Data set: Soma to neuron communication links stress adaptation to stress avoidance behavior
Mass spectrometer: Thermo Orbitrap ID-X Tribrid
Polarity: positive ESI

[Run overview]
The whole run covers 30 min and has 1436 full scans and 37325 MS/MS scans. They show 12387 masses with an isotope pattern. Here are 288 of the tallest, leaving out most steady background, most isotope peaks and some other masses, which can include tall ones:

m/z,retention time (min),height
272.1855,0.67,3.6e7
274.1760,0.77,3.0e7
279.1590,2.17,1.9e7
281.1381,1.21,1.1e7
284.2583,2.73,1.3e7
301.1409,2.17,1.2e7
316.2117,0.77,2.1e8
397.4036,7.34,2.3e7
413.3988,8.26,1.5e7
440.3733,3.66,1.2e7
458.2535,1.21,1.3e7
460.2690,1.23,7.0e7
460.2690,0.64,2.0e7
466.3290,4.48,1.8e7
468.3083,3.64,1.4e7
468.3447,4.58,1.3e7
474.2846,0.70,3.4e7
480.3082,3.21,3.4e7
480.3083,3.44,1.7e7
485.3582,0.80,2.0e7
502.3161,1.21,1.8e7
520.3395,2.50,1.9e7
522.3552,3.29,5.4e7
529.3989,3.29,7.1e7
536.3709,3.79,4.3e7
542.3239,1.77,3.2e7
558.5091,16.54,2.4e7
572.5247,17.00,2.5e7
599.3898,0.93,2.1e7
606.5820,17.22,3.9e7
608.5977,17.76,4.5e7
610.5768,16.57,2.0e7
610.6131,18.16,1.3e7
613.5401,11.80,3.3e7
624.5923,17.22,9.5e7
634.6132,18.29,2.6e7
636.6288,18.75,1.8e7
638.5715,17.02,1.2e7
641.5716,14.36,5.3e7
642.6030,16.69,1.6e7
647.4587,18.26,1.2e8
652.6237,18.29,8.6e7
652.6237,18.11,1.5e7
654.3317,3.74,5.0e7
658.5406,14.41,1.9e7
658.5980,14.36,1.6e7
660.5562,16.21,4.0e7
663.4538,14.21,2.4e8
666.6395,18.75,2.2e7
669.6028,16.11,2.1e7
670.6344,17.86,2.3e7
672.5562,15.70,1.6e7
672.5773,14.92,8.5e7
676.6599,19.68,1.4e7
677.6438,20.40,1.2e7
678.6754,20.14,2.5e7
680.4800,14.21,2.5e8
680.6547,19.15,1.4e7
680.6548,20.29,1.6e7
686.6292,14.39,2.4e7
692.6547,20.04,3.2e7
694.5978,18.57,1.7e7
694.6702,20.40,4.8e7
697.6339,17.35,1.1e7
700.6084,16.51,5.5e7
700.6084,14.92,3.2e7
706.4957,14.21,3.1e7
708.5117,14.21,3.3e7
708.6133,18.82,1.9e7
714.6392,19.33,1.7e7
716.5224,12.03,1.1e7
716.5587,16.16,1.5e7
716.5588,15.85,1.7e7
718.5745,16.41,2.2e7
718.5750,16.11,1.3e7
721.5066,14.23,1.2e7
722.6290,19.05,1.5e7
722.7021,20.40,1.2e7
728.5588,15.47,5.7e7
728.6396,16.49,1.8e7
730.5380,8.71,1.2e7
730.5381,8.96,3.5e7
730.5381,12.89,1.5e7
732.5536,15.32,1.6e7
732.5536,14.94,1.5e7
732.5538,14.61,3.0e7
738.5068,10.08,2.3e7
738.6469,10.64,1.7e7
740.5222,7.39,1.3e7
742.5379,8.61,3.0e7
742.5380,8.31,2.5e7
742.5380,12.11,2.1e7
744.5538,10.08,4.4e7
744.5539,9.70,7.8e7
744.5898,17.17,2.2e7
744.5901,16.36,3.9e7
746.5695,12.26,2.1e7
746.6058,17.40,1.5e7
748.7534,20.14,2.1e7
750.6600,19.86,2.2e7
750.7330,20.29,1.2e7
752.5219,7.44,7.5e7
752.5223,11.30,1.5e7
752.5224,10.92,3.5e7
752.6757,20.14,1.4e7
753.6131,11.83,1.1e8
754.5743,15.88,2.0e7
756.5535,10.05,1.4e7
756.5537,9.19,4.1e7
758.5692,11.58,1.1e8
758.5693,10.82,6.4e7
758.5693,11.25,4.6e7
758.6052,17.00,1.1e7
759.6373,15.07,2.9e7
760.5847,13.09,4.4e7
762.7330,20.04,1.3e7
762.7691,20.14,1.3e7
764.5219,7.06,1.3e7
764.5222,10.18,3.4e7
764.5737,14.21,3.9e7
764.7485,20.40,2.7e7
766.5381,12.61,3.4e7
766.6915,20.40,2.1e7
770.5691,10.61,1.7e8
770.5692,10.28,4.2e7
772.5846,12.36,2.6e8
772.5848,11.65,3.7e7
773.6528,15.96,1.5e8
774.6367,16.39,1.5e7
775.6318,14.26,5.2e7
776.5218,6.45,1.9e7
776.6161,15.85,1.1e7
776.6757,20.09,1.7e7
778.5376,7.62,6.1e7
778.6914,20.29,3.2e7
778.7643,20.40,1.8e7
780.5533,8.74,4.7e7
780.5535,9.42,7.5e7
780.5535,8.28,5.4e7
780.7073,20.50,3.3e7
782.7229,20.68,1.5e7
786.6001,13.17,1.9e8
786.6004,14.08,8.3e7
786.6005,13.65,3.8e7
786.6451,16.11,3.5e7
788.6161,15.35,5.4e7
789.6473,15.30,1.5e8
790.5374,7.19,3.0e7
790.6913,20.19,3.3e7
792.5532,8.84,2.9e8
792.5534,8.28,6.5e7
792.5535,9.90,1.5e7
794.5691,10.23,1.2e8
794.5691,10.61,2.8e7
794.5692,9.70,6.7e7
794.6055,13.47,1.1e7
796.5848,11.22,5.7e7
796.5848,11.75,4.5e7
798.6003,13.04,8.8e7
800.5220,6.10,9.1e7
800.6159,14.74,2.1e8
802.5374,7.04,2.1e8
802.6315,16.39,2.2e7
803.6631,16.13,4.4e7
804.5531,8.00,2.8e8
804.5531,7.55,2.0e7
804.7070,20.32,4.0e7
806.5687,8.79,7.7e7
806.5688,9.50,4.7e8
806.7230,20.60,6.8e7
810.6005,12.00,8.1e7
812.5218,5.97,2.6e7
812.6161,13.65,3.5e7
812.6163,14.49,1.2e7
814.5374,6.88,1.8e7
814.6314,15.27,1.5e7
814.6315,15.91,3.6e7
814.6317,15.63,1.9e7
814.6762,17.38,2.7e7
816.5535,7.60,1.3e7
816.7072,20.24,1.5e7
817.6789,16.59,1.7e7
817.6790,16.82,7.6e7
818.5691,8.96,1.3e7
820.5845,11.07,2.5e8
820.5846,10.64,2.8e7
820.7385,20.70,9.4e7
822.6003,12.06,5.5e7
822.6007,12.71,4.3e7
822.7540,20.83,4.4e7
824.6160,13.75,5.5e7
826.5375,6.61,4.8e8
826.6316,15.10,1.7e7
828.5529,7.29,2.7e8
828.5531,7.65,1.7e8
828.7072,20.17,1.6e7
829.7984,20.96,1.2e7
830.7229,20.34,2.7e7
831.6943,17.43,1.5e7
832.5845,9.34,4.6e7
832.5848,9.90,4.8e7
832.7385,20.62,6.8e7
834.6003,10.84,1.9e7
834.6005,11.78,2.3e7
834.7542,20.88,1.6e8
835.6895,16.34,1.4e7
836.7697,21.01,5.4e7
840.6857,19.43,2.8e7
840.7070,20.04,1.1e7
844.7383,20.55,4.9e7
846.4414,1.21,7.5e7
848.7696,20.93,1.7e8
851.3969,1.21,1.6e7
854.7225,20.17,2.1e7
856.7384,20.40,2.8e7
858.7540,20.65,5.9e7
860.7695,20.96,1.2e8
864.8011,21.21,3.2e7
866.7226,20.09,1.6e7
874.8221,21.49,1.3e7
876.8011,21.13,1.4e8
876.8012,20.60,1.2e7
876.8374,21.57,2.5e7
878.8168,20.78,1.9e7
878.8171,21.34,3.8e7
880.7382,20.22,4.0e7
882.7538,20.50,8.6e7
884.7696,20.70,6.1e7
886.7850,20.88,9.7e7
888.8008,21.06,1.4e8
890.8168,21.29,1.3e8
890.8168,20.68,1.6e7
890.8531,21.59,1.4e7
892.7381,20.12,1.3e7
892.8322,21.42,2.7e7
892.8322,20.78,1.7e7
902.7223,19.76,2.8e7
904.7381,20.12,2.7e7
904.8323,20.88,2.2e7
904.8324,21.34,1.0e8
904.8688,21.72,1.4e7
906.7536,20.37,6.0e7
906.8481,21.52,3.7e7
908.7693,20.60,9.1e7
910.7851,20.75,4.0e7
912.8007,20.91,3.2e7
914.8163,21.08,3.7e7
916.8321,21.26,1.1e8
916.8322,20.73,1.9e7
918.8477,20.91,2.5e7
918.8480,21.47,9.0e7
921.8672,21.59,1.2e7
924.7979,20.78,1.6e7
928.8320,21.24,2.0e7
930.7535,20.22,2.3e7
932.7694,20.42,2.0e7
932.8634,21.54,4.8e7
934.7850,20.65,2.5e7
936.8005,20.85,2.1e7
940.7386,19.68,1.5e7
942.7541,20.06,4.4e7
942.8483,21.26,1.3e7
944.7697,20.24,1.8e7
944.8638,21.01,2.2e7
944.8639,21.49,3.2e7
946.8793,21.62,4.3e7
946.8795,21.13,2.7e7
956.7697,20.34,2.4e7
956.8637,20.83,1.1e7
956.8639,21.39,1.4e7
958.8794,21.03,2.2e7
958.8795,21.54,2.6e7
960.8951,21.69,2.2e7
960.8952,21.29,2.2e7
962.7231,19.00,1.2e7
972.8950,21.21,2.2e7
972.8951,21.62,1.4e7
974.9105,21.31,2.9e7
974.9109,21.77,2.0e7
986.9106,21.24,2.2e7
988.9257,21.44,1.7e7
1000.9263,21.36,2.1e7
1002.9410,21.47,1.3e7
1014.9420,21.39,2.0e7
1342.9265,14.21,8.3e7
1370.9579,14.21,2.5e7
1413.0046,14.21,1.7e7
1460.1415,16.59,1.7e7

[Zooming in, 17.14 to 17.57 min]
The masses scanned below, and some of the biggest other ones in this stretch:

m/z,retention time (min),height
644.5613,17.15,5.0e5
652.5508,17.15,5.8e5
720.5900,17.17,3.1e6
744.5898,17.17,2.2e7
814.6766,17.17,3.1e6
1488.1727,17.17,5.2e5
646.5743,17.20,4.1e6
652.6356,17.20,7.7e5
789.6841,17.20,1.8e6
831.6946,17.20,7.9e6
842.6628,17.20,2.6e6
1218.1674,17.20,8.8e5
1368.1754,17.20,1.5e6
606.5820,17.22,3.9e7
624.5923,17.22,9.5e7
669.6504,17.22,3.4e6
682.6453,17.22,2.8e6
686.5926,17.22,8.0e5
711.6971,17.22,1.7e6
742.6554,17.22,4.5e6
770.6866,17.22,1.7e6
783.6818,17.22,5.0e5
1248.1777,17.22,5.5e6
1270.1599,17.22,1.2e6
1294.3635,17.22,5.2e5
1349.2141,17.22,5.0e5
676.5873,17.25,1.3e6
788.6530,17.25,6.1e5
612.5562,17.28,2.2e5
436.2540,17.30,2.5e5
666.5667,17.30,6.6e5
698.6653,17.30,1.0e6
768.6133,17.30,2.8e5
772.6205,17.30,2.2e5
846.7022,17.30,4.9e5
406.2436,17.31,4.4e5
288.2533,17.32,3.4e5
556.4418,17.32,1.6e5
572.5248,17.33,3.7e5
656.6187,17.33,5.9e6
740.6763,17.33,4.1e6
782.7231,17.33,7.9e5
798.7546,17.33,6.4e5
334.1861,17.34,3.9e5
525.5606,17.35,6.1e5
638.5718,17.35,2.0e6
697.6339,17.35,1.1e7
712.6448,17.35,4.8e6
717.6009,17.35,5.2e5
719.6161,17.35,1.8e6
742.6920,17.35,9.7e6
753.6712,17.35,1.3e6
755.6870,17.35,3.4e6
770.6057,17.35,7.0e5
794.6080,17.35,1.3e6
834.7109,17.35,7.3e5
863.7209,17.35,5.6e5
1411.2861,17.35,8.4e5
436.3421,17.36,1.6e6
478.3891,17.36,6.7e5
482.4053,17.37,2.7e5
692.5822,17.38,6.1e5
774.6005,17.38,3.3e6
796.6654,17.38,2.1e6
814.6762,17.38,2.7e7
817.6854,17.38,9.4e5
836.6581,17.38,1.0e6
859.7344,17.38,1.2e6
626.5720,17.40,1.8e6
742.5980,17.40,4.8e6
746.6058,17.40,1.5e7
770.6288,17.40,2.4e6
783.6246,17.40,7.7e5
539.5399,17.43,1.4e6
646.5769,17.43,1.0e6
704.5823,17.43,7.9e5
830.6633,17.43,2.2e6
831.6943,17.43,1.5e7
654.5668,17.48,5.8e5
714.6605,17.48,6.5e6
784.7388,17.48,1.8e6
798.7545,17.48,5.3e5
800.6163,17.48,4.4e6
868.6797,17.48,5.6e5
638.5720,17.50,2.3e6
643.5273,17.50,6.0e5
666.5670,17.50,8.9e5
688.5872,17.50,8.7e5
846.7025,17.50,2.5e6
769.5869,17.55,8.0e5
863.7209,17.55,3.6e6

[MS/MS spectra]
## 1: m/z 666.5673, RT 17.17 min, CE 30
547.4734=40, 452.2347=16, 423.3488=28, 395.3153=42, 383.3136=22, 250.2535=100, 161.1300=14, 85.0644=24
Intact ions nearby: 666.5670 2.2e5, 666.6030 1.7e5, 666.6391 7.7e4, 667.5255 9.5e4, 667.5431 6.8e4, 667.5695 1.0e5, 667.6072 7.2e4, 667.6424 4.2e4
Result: The ion is C40H76NO6+. A better scan would help confirm this. The spectrum may be mixed.

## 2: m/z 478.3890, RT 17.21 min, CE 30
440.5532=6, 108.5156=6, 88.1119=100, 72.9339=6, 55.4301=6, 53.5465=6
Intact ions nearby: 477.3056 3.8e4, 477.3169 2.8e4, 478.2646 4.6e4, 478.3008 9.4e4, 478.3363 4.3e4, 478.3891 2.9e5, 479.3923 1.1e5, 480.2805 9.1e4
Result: The ion is C29H52NO4+. A better scan would help confirm this. (p = 0.91).
Annotated peaks: 88.1119: C5H14N+

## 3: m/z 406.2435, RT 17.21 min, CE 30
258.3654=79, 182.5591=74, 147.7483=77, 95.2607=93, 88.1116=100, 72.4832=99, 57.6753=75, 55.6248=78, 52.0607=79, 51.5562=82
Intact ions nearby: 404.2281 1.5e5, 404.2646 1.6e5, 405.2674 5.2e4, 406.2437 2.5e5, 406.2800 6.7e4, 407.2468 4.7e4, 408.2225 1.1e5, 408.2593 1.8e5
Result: Best ion formula, uncertain: C19H36NO8+. A better scan would help confirm this. Some main peaks are unassigned, so the spectrum may be mixed.

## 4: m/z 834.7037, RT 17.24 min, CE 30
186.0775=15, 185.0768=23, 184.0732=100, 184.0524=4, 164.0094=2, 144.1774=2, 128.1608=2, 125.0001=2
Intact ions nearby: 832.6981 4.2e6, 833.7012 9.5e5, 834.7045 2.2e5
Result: Best ion formula, uncertain: C46H97N3O7P+. This ion alone may not settle the call. (p = 0.64).
Annotated peaks: 184.0732: C5H15NO4P+

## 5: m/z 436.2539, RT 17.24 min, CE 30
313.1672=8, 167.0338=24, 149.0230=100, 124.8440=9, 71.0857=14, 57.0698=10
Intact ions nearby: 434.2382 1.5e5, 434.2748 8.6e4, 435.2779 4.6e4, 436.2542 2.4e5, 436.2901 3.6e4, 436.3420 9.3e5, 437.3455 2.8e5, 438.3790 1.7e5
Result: Small ions: 71.0857 C5H11+, 57.0698 C4H9+. The spectrum may be mixed.

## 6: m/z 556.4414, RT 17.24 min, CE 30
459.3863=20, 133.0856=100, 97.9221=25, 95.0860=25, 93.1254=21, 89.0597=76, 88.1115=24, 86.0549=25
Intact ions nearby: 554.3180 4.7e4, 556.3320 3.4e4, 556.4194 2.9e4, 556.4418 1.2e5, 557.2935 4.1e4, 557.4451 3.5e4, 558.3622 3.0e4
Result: Best ion formula, uncertain: C28H62NO9+. (p = 0.78). Likely class: Organooxygen compounds.
Annotated peaks: 89.0597: C4H9O2+; 95.0860: C7H11+; 133.0856: C6H13O3+

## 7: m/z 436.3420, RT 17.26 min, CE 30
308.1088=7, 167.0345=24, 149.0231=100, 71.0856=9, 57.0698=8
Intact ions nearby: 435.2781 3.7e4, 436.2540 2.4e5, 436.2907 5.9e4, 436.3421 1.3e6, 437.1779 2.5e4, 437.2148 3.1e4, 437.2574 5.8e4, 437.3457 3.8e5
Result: Likely formula C26H42O4 ([M+NH4]+, ion C26H46NO4+). (p = 0.93). Likely class: Benzene and substituted derivatives.
Annotated peaks: 57.0698: C4H9+; 71.0856: C5H11+; 149.0231: C8H5O3+; 167.0345: C8H7O4+
Structure candidates for C26H42O4 [M+NH4]+, most likely first: Dinonyl phthalate, CCCCCCCCCOC(=O)c1ccccc1C(=O)OCCCCCCCCC 11%; Octyl decyl phthalate, CCCCCCCCCCOC(=O)c1ccccc1C(=O)OCCCCCCCC 5%; 1-O-heptyl 2-O-undecyl benzene-1,2-dicarboxylate, CCCCCCCCCCCOC(=O)c1ccccc1C(=O)OCCCCCCC 4%; bis(2-ethylheptyl) benzene-1,2-dicarboxylate, CCCCCC(CC)COC(=O)c1ccccc1C(=O)OCC(CC)CCCCC 3%; none of these 77%

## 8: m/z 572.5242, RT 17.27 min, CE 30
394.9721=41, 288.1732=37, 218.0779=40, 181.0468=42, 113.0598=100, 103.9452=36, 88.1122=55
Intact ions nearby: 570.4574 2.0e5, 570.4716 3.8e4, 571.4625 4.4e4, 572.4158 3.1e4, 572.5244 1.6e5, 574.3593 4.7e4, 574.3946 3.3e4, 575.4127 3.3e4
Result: Best ion formula, uncertain: C34H70NO5+. A better scan would help confirm this.

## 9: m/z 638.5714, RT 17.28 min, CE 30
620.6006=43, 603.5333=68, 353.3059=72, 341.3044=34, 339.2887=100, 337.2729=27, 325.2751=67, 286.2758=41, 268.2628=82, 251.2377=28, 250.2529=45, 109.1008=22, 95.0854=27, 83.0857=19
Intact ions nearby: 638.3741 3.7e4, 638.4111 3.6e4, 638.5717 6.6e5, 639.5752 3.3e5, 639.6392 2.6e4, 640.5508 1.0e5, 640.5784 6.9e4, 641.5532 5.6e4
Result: The ion is C39H76NO5+. (p = 1.00). Likely class: Glycerolipids.
Annotated peaks: 83.0857: C6H11+; 95.0854: C7H11+; 109.1008: C8H13+; 250.2529: C17H32N+; 268.2628: C17H34NO+; 325.2751: C23H35N+•; 337.2729: C21H37O3+; 339.2887: C21H39O3+; 341.3044: C21H41O3+; 603.5333: C39H71O4+ (H2O + NH3 lost)

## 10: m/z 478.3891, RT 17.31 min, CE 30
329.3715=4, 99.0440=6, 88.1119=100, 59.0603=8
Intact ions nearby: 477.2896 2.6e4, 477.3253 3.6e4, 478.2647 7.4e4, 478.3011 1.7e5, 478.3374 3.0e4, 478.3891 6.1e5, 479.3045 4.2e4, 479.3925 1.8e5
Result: Best ion formula, uncertain: C29H52NO4+. (p = 0.76).
Annotated peaks: 88.1119: C5H14N+; 99.0440: C5H7O2+

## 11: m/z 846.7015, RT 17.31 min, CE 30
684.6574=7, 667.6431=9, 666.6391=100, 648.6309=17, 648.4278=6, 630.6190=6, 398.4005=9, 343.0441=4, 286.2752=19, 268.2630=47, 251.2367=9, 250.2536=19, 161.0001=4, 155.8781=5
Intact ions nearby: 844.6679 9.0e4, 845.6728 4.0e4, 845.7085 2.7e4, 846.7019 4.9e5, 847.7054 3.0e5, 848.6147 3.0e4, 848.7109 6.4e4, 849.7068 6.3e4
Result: Likely formula C48H95NO10 ([M+H]+, ion C48H96NO10+). (p = 0.99). Likely class: Sphingolipids.
Annotated peaks: 251.2367: C17H31O+; 268.2630: C17H34NO+; 666.6391: C42H84NO4+

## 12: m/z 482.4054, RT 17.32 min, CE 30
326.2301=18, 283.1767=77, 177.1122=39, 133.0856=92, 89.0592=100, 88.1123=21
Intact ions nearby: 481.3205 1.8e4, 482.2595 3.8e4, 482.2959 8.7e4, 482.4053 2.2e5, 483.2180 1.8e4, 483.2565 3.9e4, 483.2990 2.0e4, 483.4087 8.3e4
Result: The ion is C25H56NO7+. (p = 0.98)

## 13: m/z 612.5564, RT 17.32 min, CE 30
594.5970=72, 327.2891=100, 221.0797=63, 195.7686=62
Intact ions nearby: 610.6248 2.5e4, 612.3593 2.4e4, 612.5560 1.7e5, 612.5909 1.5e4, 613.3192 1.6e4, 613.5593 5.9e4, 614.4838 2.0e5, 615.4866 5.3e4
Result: Best ion formula, uncertain: C37H74NO5+.

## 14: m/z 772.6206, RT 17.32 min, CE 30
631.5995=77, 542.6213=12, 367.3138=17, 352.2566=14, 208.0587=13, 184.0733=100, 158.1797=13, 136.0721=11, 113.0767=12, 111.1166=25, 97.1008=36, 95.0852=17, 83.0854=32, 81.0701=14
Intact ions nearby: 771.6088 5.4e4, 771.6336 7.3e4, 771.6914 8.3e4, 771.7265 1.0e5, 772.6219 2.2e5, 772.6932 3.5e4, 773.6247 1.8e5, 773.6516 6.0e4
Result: Best ion formula, uncertain: C44H87NO7P+. (p = 0.89). Likely class: Glycerophospholipids.
Annotated peaks: 81.0701: C6H9+; 83.0854: C6H11+; 95.0852: C7H11+; 97.1008: C7H13+; 111.1166: C8H15+; 184.0733: C5H15NO4P+; 631.5995: C42H79O3+

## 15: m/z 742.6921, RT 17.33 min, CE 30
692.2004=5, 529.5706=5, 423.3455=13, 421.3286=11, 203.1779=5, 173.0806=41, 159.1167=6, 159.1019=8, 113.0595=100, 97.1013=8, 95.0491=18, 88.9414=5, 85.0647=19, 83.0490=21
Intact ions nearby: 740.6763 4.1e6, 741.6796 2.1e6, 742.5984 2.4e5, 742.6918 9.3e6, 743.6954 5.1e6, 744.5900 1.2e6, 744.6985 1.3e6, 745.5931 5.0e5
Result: Level 4: C45H88O6 | [M+NH4]+.
Annotated peaks: 83.0490: C5H7O+; 85.0647: C5H9O+; 95.0491: C6H7O+; 97.1013: C7H13+; 113.0595: C6H9O2+; 159.1019: C8H15O3+; 159.1167: C12H15+; 173.0806: C8H13O4+

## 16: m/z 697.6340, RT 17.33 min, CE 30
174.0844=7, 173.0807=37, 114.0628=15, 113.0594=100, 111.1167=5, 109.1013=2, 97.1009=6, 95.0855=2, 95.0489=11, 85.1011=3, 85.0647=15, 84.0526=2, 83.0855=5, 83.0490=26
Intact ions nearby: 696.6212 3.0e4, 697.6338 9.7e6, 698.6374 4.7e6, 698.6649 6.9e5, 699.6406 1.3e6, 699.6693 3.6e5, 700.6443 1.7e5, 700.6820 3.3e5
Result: Best formula C43H84O6 as [M+H]+; not identified further.
Annotated peaks: 83.0490: C5H7O+; 83.0855: C6H11+; 85.0647: C5H9O+; 95.0489: C6H7O+; 97.1009: C7H13+; 111.1167: C8H15+; 113.0594: C6H9O2+; 173.0807: C8H13O4+

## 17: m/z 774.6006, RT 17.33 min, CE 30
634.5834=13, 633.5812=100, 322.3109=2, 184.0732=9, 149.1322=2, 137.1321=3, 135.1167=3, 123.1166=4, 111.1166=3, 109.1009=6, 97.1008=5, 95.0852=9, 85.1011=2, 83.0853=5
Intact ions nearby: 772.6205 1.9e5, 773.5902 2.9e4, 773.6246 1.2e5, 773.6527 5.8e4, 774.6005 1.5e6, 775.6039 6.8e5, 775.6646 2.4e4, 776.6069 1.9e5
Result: The ion is C43H85NO8P+. (p = 1.00).
Annotated peaks: 83.0853: C6H11+; 95.0852: C7H11+; 97.1008: C7H13+; 109.1009: C8H13+; 123.1166: C9H15+; 184.0732: C5H15NO4P+; 633.5812: C41H77O4+

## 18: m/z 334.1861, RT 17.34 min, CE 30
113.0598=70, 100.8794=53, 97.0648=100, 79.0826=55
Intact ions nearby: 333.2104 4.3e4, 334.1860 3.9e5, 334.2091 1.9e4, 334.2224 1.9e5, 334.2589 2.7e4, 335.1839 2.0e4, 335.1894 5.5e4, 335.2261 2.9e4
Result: Best ion formula, uncertain: C15H28NO7+. A better scan would help confirm this. (p = 0.88).
Annotated peaks: 97.0648: C6H9O+; 113.0598: C6H9O2+

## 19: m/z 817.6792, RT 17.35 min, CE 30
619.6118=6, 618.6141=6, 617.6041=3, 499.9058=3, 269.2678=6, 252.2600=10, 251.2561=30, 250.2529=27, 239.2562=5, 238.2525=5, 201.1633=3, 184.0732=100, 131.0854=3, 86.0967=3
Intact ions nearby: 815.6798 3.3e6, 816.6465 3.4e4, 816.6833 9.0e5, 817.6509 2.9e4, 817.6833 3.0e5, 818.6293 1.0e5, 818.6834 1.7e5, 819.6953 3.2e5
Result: Likely formula C46H90NO7P ([M+NH4]+, ion C46H94N2O7P+). A better scan would help confirm this. (p = 0.70).
Annotated peaks: 184.0732: C5H15NO4P+; 238.2525: C16H32N+; 250.2529: C17H32N+; 619.6118: C40H79N2O2+

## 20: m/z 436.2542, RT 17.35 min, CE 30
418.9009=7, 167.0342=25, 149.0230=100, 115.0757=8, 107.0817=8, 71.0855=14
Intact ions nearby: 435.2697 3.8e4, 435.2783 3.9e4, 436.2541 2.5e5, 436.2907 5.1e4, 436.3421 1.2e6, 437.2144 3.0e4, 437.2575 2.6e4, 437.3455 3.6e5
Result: Small ions: 107.0817 C3H11N2O2+, 71.0855 C5H11+. The spectrum may be mixed.

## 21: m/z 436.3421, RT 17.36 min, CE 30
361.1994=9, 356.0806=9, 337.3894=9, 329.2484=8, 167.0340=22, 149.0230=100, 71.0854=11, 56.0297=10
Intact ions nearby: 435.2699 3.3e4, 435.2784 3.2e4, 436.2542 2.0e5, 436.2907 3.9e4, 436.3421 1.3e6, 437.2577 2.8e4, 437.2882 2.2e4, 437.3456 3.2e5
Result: Likely formula C26H42O4 ([M+NH4]+, ion C26H46NO4+). (p = 0.91).
Annotated peaks: 71.0854: C5H11+; 149.0230: C8H5O3+; 167.0340: C8H7O4+
Structure candidates for C26H42O4 [M+NH4]+, most likely first: Dinonyl phthalate, CCCCCCCCCOC(=O)c1ccccc1C(=O)OCCCCCCCCC 11%; Octyl decyl phthalate, CCCCCCCCCCOC(=O)c1ccccc1C(=O)OCCCCCCCC 5%; 1-O-heptyl 2-O-undecyl benzene-1,2-dicarboxylate, CCCCCCCCCCCOC(=O)c1ccccc1C(=O)OCCCCCCC 4%; bis(2-ethylheptyl) benzene-1,2-dicarboxylate, CCCCCC(CC)COC(=O)c1ccccc1C(=O)OCC(CC)CCCCC 3%; none of these 77%

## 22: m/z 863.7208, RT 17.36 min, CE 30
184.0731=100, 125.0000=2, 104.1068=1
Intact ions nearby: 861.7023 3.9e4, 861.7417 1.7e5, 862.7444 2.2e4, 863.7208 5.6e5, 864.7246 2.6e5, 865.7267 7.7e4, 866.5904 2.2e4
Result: The ion is C48H100N2O8P+. (p = 0.97).
Annotated peaks: 184.0731: C5H15NO4P+

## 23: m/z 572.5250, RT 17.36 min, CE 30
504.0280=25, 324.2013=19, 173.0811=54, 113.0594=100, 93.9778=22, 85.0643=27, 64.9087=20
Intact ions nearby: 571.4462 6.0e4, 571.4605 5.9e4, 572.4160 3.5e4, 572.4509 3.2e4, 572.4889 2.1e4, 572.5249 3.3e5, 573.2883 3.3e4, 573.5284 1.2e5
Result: Best ion formula, uncertain: C34H70NO5+. (p = 0.62).
Annotated peaks: 85.0643: C5H9O+; 113.0594: C6H9O2+; 173.0811: C8H13O4+

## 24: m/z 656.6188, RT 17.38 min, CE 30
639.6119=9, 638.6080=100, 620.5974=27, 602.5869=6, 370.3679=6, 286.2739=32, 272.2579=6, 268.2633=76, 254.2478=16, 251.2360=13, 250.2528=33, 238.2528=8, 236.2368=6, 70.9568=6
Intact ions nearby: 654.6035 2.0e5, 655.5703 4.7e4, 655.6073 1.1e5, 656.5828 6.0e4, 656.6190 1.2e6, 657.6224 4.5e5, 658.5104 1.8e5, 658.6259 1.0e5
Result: Lipid Cer 40:0;O4 (C40H81NO5, [M+H]+); chains and positions are not fixed. (p = 0.95).
Annotated peaks: 236.2368: C16H30N+; 238.2528: C16H32N+; 250.2528: C17H32N+; 251.2360: C17H31O+; 254.2478: C16H32NO+; 268.2633: C17H34NO+; 272.2579: C16H34NO2+; 286.2739: C17H36NO2+; 370.3679: C23H48NO2+; 602.5869: C40H76NO2+ (3 H2O lost); 620.5974: C40H78NO3+ (2 H2O lost); 638.6080: C40H80NO4+ (H2O lost)

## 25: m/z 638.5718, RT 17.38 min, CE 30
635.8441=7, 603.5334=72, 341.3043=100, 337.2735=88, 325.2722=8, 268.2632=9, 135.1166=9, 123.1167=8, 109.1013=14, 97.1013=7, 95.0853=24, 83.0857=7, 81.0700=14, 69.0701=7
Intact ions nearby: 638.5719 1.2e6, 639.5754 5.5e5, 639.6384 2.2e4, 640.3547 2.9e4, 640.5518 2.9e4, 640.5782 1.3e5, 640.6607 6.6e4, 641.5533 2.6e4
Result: The fragments point to diacylglycerol: DG 18:0_18:2, C39H72O5, [M+NH4]+.
Annotated peaks: 69.0701: C5H9+; 81.0700: C6H9+; 83.0857: C6H11+; 95.0853: C7H11+; 97.1013: C7H13+; 109.1013: C8H13+; 123.1167: C9H15+; 135.1166: C10H15+; 268.2632: C17H34NO+; 325.2722: C20H37O3+; 337.2735: C21H37O3+; 341.3043: C21H41O3+; 603.5334: C39H71O4+ (H2O + NH3 lost)

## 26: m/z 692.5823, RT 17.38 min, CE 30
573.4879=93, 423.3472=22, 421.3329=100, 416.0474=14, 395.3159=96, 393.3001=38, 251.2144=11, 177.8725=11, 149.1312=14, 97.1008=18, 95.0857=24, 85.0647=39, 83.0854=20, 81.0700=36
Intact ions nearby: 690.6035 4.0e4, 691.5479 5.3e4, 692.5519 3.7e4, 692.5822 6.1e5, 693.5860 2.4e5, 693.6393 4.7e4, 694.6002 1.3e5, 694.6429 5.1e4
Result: The ion is C42H78NO6+. (p = 0.99).
Annotated peaks: 81.0700: C6H9+; 83.0854: C6H11+; 85.0647: C5H9O+; 95.0857: C7H11+; 97.1008: C7H13+; 149.1312: C11H17+; 393.3001: C24H41O4+; 395.3159: C24H43O4+; 423.3472: C26H47O4+; 573.4879: C37H65O4+

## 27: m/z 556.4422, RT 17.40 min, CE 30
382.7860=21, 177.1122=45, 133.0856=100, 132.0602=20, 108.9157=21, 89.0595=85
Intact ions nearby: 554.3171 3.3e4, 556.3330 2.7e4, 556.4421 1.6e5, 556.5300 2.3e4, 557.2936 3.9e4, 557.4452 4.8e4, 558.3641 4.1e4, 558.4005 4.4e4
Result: Tentatively Octaethylene glycol monododecyl ether, CCCCCCCCCCCCOCCOCCOCCOCCOCCOCCOCCOCCO or a related isomer (C28H58O9, [M+NH4]+). (p = 0.52). Likely class: Organooxygen compounds.
Annotated peaks: 89.0595: C4H9O2+; 133.0856: C6H13O3+; 177.1122: C8H17O4+
Structure candidates for C28H58O9 [M+NH4]+, most likely first: Octaethylene glycol monododecyl ether, CCCCCCCCCCCCOCCOCCOCCOCCOCCOCCOCCOCCO 44%; none of these 56%

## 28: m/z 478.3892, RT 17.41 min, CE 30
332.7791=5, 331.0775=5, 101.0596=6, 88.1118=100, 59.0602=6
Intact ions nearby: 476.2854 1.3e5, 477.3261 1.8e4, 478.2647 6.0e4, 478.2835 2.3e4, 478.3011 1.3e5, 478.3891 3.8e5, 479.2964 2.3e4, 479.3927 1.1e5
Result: Best ion formula, uncertain: C29H52NO4+. (p = 0.75). Likely class: Steroids and steroid derivatives.
Annotated peaks: 88.1118: C5H14N+; 101.0596: C5H9O2+

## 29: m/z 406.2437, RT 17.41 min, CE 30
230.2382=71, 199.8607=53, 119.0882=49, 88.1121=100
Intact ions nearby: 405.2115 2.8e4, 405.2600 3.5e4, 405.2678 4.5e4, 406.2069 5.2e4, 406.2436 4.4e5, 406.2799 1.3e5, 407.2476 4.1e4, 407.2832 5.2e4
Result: Best ion formula, uncertain: C19H36NO8+. A better scan would help confirm this. Some main peaks are unassigned, so the spectrum may be mixed.

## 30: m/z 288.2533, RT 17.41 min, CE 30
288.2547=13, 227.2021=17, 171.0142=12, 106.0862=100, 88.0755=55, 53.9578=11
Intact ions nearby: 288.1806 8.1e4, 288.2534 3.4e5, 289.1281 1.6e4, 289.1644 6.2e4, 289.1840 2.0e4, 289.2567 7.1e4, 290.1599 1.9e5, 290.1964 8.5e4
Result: [M+H]+ of C16H33NO3: Lauryl diethanolamide, CCCCCCCCCCCC(=O)N(CCO)CCO, or an isomer much like it. (p = 0.98).
Annotated peaks: 88.0755: C4H10NO+; 106.0862: C4H12NO2+; 288.2547: precursor
Structure candidates for C16H33NO3 [M+H]+, most likely first: Lauryl diethanolamide, CCCCCCCCCCCC(=O)N(CCO)CCO 16%; none of these 84%

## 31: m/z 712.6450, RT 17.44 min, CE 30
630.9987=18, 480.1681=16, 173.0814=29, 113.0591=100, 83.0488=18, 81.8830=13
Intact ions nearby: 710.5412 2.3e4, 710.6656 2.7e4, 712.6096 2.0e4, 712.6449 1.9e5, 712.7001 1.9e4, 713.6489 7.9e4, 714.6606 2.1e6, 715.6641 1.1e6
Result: Best ion formula, uncertain: C43H86NO6+.
Annotated peaks: 83.0488: C5H7O+; 113.0591: C6H9O2+; 173.0814: C8H13O4+

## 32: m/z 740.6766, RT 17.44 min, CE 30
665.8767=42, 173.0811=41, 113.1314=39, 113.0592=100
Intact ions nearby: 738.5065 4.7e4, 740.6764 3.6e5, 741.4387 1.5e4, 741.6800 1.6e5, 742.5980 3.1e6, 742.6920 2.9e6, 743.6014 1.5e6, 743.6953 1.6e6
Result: Best ion formula, uncertain: C45H90NO6+. (p = 0.53).
Annotated peaks: 113.0592: C6H9O2+; 113.1314: C8H17+; 173.0811: C8H13O4+

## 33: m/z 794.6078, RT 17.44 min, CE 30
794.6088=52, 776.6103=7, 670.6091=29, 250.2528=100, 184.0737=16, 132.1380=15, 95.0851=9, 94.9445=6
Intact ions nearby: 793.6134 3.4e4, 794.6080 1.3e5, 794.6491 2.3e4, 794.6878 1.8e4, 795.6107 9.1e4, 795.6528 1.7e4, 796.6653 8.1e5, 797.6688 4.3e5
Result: Small ions: 132.1380 C7H18NO+, 95.0851 C7H11+.

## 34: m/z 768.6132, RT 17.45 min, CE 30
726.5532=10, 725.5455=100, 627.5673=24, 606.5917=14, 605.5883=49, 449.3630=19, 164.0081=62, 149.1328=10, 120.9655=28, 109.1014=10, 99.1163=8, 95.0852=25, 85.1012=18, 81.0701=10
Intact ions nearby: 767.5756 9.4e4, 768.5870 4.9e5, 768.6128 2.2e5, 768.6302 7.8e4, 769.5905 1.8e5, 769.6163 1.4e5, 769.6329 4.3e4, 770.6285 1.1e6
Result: Small ions: 109.1014 C8H13+, 99.1163 C7H15+, 95.0852 C7H11+, 85.1012 C6H13+, 81.0701 C6H9+. The spectrum may be mixed.

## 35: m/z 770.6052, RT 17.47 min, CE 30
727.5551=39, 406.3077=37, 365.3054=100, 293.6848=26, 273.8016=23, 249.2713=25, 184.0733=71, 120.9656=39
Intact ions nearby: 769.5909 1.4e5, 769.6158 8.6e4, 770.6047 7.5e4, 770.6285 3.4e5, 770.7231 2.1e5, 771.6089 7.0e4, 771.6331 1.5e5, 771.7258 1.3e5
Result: Likely formula C44H84NO7P ([M+H]+, ion C44H85NO7P+). (p = 0.75) The spectrum may be mixed.
Annotated peaks: 184.0733: C5H15NO4P+; 365.3054: C23H41O3+; 406.3077: C21H45NO4P+

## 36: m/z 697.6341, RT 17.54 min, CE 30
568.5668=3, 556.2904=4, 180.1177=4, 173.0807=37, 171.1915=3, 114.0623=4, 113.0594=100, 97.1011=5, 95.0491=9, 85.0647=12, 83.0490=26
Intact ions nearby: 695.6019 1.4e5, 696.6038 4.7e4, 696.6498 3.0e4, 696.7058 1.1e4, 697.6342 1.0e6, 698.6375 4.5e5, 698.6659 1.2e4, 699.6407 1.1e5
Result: Ion C43H85O6+; neutral C43H84O6, RDBE 2; structure open.
Annotated peaks: 83.0490: C5H7O+; 85.0647: C5H9O+; 95.0491: C6H7O+; 97.1011: C7H13+; 113.0594: C6H9O2+; 173.0807: C8H13O4+

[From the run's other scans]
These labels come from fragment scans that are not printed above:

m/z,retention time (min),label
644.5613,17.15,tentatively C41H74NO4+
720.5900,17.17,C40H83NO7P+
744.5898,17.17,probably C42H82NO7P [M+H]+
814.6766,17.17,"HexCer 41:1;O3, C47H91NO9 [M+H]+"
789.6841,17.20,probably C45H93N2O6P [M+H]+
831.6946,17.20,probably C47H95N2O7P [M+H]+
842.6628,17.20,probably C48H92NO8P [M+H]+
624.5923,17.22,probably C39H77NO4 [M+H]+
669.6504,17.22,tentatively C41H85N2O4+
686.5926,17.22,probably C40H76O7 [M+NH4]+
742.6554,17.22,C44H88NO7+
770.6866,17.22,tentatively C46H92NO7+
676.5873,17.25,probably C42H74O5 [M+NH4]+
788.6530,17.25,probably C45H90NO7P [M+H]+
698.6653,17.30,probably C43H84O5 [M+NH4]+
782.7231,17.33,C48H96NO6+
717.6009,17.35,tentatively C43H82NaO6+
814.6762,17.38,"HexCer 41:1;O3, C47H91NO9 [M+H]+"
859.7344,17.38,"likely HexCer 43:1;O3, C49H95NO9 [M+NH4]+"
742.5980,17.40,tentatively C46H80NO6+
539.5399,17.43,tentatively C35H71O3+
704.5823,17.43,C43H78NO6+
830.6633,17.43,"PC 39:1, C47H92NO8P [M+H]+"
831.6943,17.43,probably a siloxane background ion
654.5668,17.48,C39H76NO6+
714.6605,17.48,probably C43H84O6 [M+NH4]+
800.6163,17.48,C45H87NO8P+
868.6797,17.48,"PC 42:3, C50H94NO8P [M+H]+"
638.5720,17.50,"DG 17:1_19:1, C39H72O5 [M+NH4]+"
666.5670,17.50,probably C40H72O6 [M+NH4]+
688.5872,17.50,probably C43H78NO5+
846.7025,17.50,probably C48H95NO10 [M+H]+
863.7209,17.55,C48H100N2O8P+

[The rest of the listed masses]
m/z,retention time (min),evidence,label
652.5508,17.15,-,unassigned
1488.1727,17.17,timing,probably [2M+H]+ of the molecule that gives 744.5898 (C42H82NO7P)
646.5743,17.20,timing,probably [M+Na]+ of the molecule that gives 624.5923 (C39H77NO4)
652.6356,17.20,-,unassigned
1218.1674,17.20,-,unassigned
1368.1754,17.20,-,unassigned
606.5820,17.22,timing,probably [M+H-H2O]+ of the molecule that gives 624.5923 (C39H77NO4)
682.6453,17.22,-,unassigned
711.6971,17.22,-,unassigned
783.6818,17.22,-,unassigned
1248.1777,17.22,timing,probably [2M+H]+ of the molecule that gives 624.5923 (C39H77NO4)
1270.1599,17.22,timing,probably [2M+Na]+ of the molecule that gives 624.5923 (C39H77NO4)
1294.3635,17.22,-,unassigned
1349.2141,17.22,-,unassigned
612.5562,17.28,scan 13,tentatively C37H74NO5+
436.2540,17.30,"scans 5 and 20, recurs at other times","unassigned (perhaps background, or a peak's tail)"
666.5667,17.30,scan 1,probably C40H76NO6+ (the spectrum may be mixed)
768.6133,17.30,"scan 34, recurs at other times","unassigned (perhaps background, or a peak's tail)"
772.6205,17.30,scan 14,tentatively C44H87NO7P+
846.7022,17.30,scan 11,probably C48H95NO10 [M+H]+
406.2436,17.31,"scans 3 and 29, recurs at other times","tentatively C19H36NO8+ (the spectrum may be mixed) (perhaps background, or a peak's tail)"
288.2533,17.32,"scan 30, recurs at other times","Lauryl diethanolamide or an isomer, C16H33NO3 [M+H]+, usually a lab contaminant (perhaps background, or a peak's tail)"
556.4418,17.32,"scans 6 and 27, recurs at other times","tentatively Octaethylene glycol monododecyl ether or an isomer, C28H58O9 [M+NH4]+, usually a lab contaminant (perhaps background, or a peak's tail)"
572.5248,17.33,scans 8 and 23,tentatively C34H70NO5+
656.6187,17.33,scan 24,"Cer 40:0;O4, C40H81NO5 [M+H]+"
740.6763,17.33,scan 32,tentatively C45H90NO6+
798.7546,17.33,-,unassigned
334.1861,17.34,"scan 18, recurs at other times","tentatively C15H28NO7+ (perhaps background, or a peak's tail)"
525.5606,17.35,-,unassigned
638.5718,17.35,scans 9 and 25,"DG 18:0_18:2, C39H72O5 [M+NH4]+"
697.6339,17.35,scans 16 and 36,probably C43H84O6 [M+H]+
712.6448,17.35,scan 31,tentatively C43H86NO6+
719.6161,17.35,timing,probably [M+Na]+ of the molecule that gives 697.6339 (C43H84O6)
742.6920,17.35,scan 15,probably C45H88O6 [M+NH4]+
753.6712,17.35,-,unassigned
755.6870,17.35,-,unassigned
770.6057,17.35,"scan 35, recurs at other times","probably C44H84NO7P [M+H]+ (the spectrum may be mixed) (perhaps background, or a peak's tail)"
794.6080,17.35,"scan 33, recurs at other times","unassigned (perhaps background, or a peak's tail)"
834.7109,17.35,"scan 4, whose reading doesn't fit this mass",unassigned
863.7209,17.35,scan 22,C48H100N2O8P+
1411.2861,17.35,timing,probably [2M+NH4]+ of the molecule that gives 697.6339 (C43H84O6)
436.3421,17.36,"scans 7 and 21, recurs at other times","probably C26H42O4 [M+NH4]+ (perhaps background, or a peak's tail)"
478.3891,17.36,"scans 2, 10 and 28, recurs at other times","probably C29H52NO4+ (perhaps background, or a peak's tail)"
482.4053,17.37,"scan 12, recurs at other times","C25H56NO7+ (perhaps background, or a peak's tail)"
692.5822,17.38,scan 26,C42H78NO6+
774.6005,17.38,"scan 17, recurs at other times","C43H85NO8P+ (perhaps background, or a peak's tail)"
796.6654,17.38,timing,probably [M+H-H2O]+ of the molecule that gives 814.6762 (HexCer 41:1;O3)
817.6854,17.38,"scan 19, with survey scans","probably an isotope peak of 814.6762, and not the ion that its scan alone suggests"
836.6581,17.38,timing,probably [M+Na]+ of the molecule that gives 814.6762 (HexCer 41:1;O3)
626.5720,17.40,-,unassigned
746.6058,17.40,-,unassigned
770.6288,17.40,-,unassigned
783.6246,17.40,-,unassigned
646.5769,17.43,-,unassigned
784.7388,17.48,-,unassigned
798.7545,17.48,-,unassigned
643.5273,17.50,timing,probably [M+Na]+ of the molecule that gives 638.5720 (DG 17:1_19:1)
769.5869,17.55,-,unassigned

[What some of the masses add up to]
- At 17.17 min, 2 masses probably come from one molecule, C42H82NO7P: 744.5898 [M+H]+ and 1488.1727 [2M+H]+.
- At 17.22 min, 5 masses probably come from one molecule, C39H77NO4: 624.5923 [M+H]+, 646.5743 [M+Na]+, 606.5820 [M+H-H2O]+, 1248.1777 [2M+H]+ and 1270.1599 [2M+Na]+.
- At 17.35 min, 3 masses probably come from one molecule, C43H84O6: 697.6339 [M+H]+, 719.6161 [M+Na]+ and 1411.2861 [2M+NH4]+.
- At 17.38 min, 3 masses probably come from one molecule, HexCer 41:1;O3 (C47H91NO9): 814.6762 [M+H]+, 836.6581 [M+Na]+ and 796.6654 [M+H-H2O]+.
- At 17.50 min, 2 masses probably come from one molecule, DG 17:1_19:1 (C39H72O5): 638.5720 [M+NH4]+ and 643.5273 [M+Na]+.